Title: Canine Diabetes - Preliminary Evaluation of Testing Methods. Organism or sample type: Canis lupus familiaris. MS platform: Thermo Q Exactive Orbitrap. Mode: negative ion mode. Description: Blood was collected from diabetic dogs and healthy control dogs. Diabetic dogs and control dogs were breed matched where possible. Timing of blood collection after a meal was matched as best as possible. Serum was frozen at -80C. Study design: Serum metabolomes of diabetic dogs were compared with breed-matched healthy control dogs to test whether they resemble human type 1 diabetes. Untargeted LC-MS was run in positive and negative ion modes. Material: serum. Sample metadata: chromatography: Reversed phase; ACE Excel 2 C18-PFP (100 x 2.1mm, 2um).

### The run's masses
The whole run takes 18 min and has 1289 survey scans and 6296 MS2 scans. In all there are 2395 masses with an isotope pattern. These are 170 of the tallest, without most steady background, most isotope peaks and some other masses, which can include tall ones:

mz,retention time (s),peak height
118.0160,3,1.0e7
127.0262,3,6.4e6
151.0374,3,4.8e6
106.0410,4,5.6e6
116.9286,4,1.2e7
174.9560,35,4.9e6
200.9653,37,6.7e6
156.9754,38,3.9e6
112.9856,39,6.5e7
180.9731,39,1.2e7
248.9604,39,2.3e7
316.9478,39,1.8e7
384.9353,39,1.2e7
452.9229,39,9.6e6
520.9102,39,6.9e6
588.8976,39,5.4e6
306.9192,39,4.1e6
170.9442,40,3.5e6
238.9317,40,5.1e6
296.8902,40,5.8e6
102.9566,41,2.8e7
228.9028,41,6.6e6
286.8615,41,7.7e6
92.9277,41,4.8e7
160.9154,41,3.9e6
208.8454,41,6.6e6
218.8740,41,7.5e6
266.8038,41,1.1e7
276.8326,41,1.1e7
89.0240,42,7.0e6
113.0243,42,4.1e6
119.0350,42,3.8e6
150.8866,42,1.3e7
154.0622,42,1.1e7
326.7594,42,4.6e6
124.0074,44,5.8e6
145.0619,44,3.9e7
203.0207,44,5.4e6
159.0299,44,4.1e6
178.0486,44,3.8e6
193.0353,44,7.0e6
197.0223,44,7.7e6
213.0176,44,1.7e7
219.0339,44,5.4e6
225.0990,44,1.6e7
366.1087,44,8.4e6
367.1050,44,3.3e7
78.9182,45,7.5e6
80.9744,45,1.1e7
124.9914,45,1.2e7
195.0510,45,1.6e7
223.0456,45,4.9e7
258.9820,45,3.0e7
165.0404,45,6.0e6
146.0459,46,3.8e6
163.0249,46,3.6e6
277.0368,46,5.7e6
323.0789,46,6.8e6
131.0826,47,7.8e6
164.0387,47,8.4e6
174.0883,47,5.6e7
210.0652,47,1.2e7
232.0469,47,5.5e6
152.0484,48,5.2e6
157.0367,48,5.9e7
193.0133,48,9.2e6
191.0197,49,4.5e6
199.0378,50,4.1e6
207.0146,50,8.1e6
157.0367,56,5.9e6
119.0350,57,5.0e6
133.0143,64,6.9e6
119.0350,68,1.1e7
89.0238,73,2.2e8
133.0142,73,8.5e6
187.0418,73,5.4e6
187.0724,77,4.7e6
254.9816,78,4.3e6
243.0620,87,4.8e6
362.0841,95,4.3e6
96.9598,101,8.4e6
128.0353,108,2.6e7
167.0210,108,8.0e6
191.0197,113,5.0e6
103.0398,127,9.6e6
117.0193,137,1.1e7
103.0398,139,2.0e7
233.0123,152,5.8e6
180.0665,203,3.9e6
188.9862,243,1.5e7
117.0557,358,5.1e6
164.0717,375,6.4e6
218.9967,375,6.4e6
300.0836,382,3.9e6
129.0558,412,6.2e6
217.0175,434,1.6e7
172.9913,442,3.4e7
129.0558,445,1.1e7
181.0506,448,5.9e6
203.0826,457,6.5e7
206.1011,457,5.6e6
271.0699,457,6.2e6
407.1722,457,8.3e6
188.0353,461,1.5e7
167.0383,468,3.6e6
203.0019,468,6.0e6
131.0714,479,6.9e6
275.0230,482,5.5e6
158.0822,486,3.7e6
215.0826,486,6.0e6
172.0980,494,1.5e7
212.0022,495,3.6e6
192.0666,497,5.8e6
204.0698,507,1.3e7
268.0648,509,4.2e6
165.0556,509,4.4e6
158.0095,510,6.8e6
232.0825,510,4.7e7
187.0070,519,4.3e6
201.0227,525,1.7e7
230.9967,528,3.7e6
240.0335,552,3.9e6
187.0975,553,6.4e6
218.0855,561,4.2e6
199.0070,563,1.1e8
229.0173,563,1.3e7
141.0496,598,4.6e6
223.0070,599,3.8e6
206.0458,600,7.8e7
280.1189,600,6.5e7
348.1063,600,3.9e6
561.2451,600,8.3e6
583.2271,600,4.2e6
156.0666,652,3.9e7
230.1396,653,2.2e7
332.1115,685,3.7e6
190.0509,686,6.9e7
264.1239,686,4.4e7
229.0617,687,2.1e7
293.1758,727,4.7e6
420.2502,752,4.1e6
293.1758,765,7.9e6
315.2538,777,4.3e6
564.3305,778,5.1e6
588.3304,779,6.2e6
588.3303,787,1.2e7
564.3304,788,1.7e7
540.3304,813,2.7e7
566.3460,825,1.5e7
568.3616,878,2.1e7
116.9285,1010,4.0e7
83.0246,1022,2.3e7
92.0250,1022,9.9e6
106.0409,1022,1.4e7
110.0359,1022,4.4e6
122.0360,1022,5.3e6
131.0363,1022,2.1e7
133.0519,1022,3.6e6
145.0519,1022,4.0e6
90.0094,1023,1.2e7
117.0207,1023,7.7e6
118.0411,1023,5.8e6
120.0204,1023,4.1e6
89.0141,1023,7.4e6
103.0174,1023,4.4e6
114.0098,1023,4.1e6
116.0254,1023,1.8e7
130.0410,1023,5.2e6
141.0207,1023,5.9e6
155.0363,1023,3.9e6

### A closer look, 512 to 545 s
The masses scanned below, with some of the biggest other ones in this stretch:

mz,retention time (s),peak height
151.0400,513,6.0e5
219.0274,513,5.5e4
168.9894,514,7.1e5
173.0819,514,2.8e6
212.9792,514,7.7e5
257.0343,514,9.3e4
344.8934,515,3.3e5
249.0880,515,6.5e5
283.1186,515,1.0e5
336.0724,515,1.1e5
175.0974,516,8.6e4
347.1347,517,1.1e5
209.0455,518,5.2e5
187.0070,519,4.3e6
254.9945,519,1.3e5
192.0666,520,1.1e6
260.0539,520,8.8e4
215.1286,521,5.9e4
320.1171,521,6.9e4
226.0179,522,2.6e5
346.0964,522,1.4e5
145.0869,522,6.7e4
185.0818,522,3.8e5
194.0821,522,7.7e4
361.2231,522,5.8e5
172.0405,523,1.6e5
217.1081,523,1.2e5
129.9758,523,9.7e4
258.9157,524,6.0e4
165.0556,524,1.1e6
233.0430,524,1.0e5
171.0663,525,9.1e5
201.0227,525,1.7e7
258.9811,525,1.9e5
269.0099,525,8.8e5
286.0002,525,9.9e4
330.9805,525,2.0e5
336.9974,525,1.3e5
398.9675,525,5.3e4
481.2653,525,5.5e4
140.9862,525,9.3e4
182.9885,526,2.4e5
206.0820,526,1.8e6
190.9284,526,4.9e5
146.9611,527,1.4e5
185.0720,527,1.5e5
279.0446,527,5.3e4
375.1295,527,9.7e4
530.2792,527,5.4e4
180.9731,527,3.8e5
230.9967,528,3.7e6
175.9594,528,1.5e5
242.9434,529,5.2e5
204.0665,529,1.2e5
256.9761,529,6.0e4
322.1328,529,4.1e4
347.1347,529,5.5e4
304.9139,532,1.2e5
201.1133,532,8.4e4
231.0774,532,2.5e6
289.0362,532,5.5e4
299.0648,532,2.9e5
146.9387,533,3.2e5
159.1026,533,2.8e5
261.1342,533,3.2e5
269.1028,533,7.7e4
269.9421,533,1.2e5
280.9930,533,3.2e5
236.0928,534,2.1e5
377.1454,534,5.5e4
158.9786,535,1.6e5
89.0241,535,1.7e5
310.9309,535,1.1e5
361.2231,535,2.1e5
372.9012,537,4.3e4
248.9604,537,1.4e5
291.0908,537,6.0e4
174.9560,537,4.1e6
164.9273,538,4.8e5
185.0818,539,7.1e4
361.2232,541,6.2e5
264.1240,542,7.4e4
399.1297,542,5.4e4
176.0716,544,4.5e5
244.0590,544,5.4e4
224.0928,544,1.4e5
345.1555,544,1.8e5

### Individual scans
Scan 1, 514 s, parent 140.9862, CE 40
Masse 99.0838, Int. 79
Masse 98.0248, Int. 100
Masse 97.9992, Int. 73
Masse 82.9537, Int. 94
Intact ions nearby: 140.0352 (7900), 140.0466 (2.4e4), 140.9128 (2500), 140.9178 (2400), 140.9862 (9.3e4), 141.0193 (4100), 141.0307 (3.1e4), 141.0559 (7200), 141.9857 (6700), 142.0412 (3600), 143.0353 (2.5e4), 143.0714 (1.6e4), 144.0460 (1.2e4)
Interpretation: Tentative composition C2H5O5S-. Much of the strong signal is not assigned to this ion.

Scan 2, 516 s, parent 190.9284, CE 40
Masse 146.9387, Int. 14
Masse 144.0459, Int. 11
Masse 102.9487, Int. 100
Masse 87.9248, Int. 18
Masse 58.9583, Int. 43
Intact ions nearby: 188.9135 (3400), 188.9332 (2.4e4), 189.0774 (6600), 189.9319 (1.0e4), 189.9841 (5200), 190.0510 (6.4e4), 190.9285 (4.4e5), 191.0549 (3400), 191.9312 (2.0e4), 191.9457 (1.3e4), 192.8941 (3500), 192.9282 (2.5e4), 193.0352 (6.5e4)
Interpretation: Likely inorganic or metal-containing ion.

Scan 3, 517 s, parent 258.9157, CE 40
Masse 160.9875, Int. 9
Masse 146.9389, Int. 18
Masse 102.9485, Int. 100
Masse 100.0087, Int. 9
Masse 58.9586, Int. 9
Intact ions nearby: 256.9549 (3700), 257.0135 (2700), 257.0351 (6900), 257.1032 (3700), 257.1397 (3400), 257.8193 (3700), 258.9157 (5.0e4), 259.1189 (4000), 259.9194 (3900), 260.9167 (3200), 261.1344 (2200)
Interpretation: Likely inorganic or metal-containing ion.

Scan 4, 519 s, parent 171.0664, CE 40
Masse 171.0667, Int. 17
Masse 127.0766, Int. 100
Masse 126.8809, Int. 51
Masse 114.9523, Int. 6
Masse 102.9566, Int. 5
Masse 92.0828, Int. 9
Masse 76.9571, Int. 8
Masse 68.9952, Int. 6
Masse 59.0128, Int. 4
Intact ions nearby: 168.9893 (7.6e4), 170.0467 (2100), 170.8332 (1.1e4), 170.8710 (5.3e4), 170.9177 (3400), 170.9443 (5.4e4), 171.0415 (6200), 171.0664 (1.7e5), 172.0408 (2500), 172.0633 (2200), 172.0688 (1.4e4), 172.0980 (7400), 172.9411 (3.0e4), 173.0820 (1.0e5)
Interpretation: Likely formula C8H12O4 ([M-H]-, ion C8H11O4-).
Peak formulas, by exact mass:
  127.0766: C7H11O2- loss of CO2
  171.0667: C8H11O4- precursor
Ranked candidates for C8H12O4 [M-H]-:
  1,4-Cyclohexanedicarboxylic acid, O=C(O)C1CCC(C(=O)O)CC1 (20%)
  cyclohexane-1,1-dicarboxylic acid, O=C(O)C1(C(=O)O)CCCCC1 (7%)
  1,2-Cyclohexanedicarboxylic acid, O=C(O)C1CCCCC1C(=O)O (6%)
  1,3-Cyclohexanedicarboxylic acid, O=C(O)C1CCCC(C(=O)O)C1 (5%)
  none of these (62%)

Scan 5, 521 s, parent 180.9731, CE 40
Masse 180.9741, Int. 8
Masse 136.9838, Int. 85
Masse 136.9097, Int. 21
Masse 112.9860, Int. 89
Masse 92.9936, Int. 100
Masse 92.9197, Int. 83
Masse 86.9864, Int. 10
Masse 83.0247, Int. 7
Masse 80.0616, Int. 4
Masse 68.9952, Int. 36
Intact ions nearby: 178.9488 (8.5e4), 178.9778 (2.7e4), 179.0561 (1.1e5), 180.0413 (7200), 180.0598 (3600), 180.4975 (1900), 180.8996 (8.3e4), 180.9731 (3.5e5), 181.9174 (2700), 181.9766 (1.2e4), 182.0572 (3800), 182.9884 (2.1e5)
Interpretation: [M-H+HCOONa]- of C2HF3O2; best candidate, uncertain: Trifluoroacetic acid, O=C(O)C(F)(F)F. Another ion of the same compound would help confirm this.
Peak formulas, by exact mass:
  68.9952: CF3- loss of C2HNaO4
  86.9864: CHFNaO2- loss of C2F2O2
  112.9860: C2F3O2- loss of CHNaO2
  136.9838: C2HF3NaO2- loss of CO2
  180.9741: C3HF3NaO4- precursor

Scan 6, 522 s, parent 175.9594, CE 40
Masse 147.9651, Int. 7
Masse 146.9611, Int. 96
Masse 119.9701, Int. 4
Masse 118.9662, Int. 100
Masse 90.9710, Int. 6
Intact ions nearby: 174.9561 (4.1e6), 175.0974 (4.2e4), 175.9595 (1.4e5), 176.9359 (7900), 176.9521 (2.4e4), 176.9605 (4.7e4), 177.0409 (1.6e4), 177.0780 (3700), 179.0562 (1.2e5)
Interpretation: Likely inorganic or metal-containing ion.

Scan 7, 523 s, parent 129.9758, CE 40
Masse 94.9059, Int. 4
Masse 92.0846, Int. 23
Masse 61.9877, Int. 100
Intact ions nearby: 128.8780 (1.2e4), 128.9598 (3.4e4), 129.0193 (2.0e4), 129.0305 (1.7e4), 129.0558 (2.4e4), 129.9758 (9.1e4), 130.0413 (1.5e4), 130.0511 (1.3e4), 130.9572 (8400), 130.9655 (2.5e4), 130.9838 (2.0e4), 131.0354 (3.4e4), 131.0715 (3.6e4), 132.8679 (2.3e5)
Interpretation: Likely inorganic or metal-containing ion.

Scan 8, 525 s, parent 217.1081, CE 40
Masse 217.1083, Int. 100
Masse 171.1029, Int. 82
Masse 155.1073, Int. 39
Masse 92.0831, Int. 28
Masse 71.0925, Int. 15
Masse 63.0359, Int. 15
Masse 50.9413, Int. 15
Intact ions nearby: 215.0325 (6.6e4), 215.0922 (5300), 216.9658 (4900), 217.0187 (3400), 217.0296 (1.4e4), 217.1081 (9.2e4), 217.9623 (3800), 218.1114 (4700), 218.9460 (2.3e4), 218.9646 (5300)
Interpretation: Composition C10H17O5-; not identified further.
Peak formulas, by exact mass:
  155.1073: C9H15O2- loss of CH2O3
  171.1029: C9H15O3- loss of CH2O2
  217.1083: C10H17O5- precursor

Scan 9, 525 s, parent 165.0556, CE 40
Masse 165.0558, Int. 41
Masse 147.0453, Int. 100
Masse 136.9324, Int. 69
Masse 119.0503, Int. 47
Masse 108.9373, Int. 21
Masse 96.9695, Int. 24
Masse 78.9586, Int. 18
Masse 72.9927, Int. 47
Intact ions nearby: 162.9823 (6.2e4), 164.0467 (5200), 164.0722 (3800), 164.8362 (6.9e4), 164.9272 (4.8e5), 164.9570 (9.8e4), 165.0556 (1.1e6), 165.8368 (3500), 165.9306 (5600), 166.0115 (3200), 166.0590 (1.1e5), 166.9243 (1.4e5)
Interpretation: Putatively 3-phenyllactic acid (C9H10O3, [M-H]-): O=C(O)C(O)Cc1ccccc1.
Peak formulas, by exact mass:
  72.9927: C2HO3- loss of C7H8
  119.0503: C8H7O- loss of CH2O2
  147.0453: C9H7O2- loss of H2O
  165.0558: C9H9O3- precursor

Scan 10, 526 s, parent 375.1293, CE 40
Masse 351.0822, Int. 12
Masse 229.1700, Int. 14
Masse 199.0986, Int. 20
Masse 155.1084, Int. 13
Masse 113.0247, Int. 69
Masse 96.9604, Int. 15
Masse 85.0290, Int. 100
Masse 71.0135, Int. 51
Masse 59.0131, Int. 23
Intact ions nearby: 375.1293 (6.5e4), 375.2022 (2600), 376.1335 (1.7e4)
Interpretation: Likely formula C16H24O10 ([M-H]-, ion C16H23O10-).
Peak formulas, by exact mass:
  59.0131: C2H3O2-
  71.0135: C3H3O2-
  85.0290: C4H5O2-
  113.0247: C5H5O3-
  155.1084: C9H15O2-
  199.0986: C10H15O4- loss of C6H8O6

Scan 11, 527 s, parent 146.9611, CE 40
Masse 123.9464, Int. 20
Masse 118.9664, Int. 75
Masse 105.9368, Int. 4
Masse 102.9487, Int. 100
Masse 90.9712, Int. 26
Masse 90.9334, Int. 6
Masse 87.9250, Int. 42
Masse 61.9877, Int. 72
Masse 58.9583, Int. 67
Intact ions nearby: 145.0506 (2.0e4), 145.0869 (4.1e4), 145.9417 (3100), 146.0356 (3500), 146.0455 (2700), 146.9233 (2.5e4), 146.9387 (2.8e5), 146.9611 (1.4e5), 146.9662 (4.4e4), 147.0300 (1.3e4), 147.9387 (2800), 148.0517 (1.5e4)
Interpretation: Likely inorganic or metal-containing ion. The spectrum may be mixed.

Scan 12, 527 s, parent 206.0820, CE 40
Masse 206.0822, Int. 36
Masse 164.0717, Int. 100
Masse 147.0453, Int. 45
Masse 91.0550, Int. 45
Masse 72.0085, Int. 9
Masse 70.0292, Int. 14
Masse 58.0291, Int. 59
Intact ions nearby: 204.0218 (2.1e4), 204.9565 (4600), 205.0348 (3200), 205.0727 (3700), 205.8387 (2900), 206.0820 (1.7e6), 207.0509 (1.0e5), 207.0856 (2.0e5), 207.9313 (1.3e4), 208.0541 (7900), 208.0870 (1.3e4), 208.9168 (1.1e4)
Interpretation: [M-H]-, C11H13NO3, CC(=O)NC(Cc1ccccc1)C(=O)O, N-acetylphenylalanine [level 2].
Peak formulas, by exact mass:
  58.0291: C2H4NO- loss of C9H8O2
  70.0292: C3H4NO- loss of C8H8O2
  72.0085: C2H2NO2- loss of C9H10O
  91.0550: C7H7- (*Cc1ccccc1)
  147.0453: C9H7O2- (*C(Cc1ccccc1)C(=O)O)
  164.0717: C9H10NO2- loss of C2H2O
  206.0822: C11H12NO3- precursor

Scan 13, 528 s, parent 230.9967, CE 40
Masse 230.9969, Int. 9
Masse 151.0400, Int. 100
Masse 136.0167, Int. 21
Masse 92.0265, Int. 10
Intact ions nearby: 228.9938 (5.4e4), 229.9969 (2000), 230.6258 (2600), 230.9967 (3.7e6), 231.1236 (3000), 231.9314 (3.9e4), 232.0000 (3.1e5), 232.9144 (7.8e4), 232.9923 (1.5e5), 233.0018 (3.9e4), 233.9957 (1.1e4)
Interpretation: Likely formula C8H8O6S ([M-H]-, ion C8H7O6S-).
Peak formulas, by exact mass:
  92.0265: C6H4O-•
  136.0167: C7H4O3-•
  151.0400: C8H7O3- loss of SO3
  230.9969: C8H7O6S- precursor
Ranked candidates for C8H8O6S [M-H]-:
  methyl-4-hydroxybenzoate O-sulfate, COC(=O)c1ccc(OS(=O)(=O)O)cc1 (49%)
  Vanillin-4-sulfate, COc1cc(C=O)ccc1OS(=O)(=O)O (4%)
  COC(=O)c1cccc(OS(=O)(=O)O)c1 (in silico) (3%)
  none of these (44%)

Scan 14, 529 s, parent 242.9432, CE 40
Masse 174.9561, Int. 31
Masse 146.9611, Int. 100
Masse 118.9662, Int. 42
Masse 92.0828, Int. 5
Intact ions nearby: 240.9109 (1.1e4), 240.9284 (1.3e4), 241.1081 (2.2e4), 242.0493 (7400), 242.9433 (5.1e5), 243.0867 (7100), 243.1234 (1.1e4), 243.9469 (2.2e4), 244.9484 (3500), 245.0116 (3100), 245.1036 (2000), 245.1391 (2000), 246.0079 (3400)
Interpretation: Likely inorganic or metal-containing ion. This scan alone may not settle the call.

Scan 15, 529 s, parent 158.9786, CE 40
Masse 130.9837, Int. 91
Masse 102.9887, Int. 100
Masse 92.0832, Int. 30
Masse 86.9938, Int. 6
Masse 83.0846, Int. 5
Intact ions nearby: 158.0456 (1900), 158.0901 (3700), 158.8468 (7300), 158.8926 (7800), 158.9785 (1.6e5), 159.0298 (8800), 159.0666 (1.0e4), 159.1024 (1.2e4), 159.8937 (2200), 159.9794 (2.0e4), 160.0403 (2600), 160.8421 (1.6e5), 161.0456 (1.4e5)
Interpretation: Likely magnesium adduct ion: MgC3H3O6-.

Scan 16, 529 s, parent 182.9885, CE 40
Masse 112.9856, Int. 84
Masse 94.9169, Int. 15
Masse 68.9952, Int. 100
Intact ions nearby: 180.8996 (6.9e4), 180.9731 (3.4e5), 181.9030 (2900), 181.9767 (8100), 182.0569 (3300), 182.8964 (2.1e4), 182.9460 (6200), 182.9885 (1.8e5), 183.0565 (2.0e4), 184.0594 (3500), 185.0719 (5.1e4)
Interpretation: Composition C3HF6O2-; not identified further. Class: Organooxygen compounds.
Peak formulas, by exact mass:
  68.9952: CF3- loss of C2HF3O2
  112.9856: C2F3O2- loss of CHF3

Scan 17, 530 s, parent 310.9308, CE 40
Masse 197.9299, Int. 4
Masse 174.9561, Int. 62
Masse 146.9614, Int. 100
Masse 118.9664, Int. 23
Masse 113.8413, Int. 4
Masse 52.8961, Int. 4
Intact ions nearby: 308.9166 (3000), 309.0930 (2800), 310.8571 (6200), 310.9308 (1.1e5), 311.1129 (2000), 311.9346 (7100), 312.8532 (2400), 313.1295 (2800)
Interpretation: Likely inorganic or metal-containing ion.

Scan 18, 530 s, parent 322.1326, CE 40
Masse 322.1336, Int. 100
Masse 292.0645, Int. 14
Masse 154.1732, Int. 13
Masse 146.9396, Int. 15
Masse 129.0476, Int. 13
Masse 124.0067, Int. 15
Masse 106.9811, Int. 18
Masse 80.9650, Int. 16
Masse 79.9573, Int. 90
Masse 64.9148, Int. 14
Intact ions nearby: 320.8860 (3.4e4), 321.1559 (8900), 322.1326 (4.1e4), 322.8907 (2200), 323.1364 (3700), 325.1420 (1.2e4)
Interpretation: Ranked ion formulas (unconfirmed): C13H24NO6S- 0.13.

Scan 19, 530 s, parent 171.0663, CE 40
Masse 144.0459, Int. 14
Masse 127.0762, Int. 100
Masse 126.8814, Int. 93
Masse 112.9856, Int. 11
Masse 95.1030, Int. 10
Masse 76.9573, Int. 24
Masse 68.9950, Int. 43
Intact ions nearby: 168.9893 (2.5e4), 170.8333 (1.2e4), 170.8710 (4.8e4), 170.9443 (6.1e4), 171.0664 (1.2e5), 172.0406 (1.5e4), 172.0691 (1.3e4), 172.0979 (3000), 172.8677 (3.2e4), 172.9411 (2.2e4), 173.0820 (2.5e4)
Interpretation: Composition C8H11O4-; not identified further. This scan alone may not settle the call. Much of the strong signal is not assigned to this ion. The spectrum may be mixed.

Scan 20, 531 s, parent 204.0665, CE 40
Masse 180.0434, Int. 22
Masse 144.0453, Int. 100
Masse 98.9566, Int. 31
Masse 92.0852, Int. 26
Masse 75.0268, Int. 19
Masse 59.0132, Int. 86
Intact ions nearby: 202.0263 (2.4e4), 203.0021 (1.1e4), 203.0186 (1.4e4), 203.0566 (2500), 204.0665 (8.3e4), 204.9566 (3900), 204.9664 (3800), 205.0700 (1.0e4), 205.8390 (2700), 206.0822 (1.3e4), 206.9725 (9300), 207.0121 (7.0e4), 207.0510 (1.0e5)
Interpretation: Composition C11H10NO3-; not identified further.
Peak formulas, by exact mass:
  59.0132: C2H3O2- loss of C9H7NO
  144.0453: C9H6NO- loss of C2H4O2

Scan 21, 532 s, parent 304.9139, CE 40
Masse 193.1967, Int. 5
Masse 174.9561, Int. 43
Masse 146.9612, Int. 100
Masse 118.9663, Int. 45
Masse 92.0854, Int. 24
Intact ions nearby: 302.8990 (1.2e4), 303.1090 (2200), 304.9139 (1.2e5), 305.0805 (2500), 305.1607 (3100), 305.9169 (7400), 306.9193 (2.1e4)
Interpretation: Likely inorganic or metal-containing ion.

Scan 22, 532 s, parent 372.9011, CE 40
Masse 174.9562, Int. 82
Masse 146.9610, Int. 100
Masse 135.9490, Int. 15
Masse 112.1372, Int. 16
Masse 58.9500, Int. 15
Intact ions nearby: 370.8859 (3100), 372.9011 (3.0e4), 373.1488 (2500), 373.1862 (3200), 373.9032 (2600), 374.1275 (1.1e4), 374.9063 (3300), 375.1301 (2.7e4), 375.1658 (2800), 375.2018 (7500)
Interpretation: Likely inorganic or metal-containing ion.

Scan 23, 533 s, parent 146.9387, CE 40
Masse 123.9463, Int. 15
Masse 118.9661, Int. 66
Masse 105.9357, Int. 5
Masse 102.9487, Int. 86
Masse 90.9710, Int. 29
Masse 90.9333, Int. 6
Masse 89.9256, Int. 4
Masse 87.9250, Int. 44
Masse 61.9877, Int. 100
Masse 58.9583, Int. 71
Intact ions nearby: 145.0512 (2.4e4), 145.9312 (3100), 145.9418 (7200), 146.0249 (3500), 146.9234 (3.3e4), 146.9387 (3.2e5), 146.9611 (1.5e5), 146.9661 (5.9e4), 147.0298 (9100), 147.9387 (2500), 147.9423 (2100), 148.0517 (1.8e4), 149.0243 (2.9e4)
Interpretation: Likely inorganic or metal-containing ion.

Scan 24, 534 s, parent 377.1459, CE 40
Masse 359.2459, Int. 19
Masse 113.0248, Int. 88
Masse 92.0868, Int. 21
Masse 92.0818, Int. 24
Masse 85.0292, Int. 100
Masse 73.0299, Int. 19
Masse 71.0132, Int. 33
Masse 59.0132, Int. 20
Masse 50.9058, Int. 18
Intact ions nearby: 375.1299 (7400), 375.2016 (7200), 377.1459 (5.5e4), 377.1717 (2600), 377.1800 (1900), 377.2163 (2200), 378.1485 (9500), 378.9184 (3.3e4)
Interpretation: Unknown.

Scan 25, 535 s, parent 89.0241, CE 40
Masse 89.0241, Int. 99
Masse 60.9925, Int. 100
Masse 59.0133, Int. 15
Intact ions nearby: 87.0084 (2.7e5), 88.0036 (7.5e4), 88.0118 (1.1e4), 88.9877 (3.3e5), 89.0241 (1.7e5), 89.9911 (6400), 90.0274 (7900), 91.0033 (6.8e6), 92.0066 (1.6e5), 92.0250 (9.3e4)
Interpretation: Likely formula C3H6O3 ([M-H]-, ion C3H5O3-). This scan alone may not settle the call. The spectrum may be mixed.
Peak formulas, by exact mass:
  59.0133: C2H3O2- loss of CH2O
  60.9925: CHO3- loss of C2H4
  89.0241: C3H5O3- precursor
Ranked candidates for C3H6O3 [M-H]-:
  Lactic acid, CC(O)C(=O)O (32%)
  Dihydroxyacetone, O=C(CO)CO (13%)
  oxetane-2,2-diol, OC1(O)CCO1 (8%)
  3-hydroxypropionic acid, O=C(O)CCO (6%)
  prop-2-ene-1,1,1-triol, C=CC(O)(O)O (5%)
  none of these (36%)

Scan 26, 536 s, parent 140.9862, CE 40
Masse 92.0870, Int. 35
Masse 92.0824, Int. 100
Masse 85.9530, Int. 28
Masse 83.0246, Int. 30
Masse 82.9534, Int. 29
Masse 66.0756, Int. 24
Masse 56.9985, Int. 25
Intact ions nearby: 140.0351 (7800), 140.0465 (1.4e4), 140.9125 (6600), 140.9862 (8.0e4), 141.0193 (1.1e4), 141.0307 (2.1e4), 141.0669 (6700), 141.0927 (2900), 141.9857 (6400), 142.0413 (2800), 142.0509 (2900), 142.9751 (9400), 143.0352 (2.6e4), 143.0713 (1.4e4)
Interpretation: Tentative composition C2H5O5S-. Much of the strong signal is not assigned to this ion.

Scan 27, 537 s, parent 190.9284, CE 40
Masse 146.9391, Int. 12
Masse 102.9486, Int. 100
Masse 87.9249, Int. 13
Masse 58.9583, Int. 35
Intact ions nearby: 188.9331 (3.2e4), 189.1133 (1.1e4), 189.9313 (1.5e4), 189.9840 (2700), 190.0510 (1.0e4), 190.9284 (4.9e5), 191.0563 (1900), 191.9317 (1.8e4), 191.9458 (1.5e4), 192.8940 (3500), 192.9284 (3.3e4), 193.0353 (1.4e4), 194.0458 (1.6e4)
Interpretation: Likely inorganic or metal-containing ion.

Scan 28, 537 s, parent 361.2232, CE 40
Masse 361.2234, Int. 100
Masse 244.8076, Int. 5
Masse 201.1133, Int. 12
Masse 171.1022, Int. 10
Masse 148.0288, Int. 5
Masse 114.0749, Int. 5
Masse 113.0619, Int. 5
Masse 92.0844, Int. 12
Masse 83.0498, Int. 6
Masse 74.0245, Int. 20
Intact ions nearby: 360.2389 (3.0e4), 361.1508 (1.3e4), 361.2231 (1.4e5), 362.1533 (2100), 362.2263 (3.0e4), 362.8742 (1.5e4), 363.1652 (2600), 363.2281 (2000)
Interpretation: Composition C18H33O7-; not identified further. This scan alone may not settle the call.

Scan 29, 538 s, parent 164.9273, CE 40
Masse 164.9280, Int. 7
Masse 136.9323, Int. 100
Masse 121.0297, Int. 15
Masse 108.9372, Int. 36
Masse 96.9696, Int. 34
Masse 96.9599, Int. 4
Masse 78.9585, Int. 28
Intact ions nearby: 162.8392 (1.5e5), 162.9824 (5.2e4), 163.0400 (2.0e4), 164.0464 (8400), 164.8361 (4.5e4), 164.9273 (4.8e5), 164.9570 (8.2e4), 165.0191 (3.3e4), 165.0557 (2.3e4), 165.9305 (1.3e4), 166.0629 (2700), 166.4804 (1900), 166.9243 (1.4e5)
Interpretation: Likely inorganic or metal-containing ion.

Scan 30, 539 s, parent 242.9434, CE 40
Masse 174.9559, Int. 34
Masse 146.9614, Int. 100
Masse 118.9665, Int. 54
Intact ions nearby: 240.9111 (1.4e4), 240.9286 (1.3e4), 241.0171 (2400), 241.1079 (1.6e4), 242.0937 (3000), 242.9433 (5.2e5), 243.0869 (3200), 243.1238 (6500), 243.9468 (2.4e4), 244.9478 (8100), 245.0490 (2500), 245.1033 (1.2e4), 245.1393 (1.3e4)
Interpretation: Likely inorganic or metal-containing ion.

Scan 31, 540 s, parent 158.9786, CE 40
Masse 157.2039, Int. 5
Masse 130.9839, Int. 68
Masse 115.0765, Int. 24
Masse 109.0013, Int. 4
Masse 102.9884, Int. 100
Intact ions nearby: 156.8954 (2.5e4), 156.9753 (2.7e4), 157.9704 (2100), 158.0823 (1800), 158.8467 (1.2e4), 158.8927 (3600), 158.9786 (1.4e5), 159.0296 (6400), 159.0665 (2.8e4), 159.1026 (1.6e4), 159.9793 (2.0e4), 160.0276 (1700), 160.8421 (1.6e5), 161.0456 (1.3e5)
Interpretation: Likely magnesium adduct ion: MgC3H3O6-. This scan alone may not settle the call.

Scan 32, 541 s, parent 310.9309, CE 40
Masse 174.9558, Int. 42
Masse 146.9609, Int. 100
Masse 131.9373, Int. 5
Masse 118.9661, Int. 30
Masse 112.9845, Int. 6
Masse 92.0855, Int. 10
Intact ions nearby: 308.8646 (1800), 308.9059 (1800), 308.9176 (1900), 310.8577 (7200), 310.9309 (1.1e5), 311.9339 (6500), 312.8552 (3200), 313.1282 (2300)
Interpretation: Likely inorganic or metal-containing ion. This scan alone may not settle the call.

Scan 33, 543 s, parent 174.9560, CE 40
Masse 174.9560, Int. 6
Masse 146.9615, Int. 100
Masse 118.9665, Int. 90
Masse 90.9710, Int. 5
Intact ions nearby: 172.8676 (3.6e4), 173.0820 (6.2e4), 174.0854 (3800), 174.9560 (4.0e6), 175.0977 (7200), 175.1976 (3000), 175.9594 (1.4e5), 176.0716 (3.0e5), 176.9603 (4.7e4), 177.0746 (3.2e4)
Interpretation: Likely calcium adduct ion: CaC3H3O6-.

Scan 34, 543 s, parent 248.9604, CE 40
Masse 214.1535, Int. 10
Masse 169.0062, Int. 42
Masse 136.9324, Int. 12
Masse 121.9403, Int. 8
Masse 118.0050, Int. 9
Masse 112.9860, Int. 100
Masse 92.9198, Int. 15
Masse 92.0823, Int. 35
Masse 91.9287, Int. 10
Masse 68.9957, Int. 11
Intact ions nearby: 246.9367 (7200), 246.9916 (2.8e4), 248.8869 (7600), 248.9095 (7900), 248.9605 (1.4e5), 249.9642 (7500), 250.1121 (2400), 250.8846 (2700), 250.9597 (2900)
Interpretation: Likely inorganic or metal-containing ion. This scan alone may not settle the call.

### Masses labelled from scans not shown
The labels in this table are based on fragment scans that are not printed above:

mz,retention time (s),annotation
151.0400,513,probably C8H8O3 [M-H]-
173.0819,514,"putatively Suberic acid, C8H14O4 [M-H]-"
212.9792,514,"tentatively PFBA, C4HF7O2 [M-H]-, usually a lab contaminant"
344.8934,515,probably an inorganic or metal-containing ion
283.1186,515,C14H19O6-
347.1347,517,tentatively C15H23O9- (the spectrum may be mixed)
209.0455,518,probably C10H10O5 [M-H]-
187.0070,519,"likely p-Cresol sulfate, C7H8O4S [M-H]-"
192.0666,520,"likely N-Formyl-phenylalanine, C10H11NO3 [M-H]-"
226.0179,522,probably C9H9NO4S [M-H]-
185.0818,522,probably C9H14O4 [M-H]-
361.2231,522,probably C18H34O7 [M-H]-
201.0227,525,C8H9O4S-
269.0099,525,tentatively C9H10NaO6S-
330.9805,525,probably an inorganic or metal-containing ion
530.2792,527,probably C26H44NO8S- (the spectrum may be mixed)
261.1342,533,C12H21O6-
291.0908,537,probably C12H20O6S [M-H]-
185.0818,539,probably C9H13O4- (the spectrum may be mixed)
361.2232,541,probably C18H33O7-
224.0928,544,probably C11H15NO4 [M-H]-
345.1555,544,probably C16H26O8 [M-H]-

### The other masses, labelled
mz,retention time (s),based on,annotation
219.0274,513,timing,probably [M-H+HCOONa]- of the molecule that gives 151.0400 (C8H8O3)
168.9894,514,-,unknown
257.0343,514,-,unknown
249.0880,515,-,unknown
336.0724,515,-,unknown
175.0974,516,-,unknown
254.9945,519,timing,probably [M-H+HCOONa]- of the molecule that gives 187.0070 (likely p-Cresol sulfate)
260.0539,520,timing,probably [M-H+HCOONa]- of the molecule that gives 192.0666 (likely N-Formyl-phenylalanine)
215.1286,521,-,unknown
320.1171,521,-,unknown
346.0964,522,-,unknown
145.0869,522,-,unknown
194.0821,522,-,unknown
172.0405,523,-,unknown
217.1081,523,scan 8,C10H17O5-
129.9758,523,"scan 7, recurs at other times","probably an inorganic or metal-containing ion (perhaps background, or a peak's tail)"
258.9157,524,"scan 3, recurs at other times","probably an inorganic or metal-containing ion (perhaps background, or a peak's tail)"
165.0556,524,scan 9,"putatively 3-phenyllactic acid, C9H10O3 [M-H]-"
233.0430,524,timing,probably [M-H+HCOONa]- of the molecule that gives 165.0556 (putatively 3-phenyllactic acid)
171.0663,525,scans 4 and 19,probably C8H12O4 [M-H]-
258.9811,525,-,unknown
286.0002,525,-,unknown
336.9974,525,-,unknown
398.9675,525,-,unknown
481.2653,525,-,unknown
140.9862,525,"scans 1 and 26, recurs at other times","tentatively C2H5O5S- (the spectrum may be mixed) (perhaps background, or a peak's tail)"
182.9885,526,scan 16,C3HF6O2-
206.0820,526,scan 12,"putatively N-acetylphenylalanine, C11H13NO3 [M-H]-"
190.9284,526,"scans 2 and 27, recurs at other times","probably an inorganic or metal-containing ion (perhaps background, or a peak's tail)"
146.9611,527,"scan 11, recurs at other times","probably an inorganic or metal-containing ion (perhaps background, or a peak's tail)"
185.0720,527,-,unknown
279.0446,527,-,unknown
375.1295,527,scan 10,probably C16H24O10 [M-H]-
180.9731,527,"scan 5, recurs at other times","tentatively Trifluoroacetic acid, C2HF3O2 [M-H+HCOONa]-, usually a lab contaminant (perhaps background, or a peak's tail)"
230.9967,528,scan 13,probably C8H8O6S [M-H]-
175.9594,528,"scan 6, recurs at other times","probably an inorganic or metal-containing ion (perhaps background, or a peak's tail)"
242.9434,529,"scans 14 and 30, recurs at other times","probably an inorganic or metal-containing ion (perhaps background, or a peak's tail)"
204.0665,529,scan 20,C11H10NO3-
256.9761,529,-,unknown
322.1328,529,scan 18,unknown
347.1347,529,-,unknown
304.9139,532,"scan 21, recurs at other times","probably an inorganic or metal-containing ion (perhaps background, or a peak's tail)"
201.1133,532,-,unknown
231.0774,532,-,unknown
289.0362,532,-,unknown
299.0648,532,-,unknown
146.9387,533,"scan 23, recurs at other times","probably an inorganic or metal-containing ion (perhaps background, or a peak's tail)"
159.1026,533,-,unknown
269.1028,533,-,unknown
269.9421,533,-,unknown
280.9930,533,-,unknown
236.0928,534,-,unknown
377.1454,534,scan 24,unknown
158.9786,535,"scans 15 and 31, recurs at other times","probably a magnesium adduct ion (perhaps background, or a peak's tail)"
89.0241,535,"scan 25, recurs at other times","probably C3H6O3 [M-H]- (the spectrum may be mixed) (perhaps background, or a peak's tail)"
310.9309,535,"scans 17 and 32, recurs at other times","probably an inorganic or metal-containing ion (perhaps background, or a peak's tail)"
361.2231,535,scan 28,probably C18H33O7-
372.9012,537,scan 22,probably an inorganic or metal-containing ion
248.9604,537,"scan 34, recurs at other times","probably an inorganic or metal-containing ion (perhaps background, or a peak's tail)"
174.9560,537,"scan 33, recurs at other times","probably a calcium adduct ion (perhaps background, or a peak's tail)"
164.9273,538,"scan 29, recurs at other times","probably an inorganic or metal-containing ion (perhaps background, or a peak's tail)"
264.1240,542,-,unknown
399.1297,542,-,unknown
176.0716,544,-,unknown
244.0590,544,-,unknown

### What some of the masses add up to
- At 513 s, 2 masses probably come from one molecule, C8H8O3: 151.0400 [M-H]- and 219.0274 [M-H+HCOONa]-.
- At 519 s, 2 masses probably come from one molecule, likely p-Cresol sulfate (C7H8O4S): 187.0070 [M-H]- and 254.9945 [M-H+HCOONa]-.
- At 520 s, 2 masses probably come from one molecule, likely N-Formyl-phenylalanine (C10H11NO3): 192.0666 [M-H]- and 260.0539 [M-H+HCOONa]-.
- At 524 s, 2 masses probably come from one molecule, putatively 3-phenyllactic acid (C9H10O3): 165.0556 [M-H]- and 233.0430 [M-H+HCOONa]-.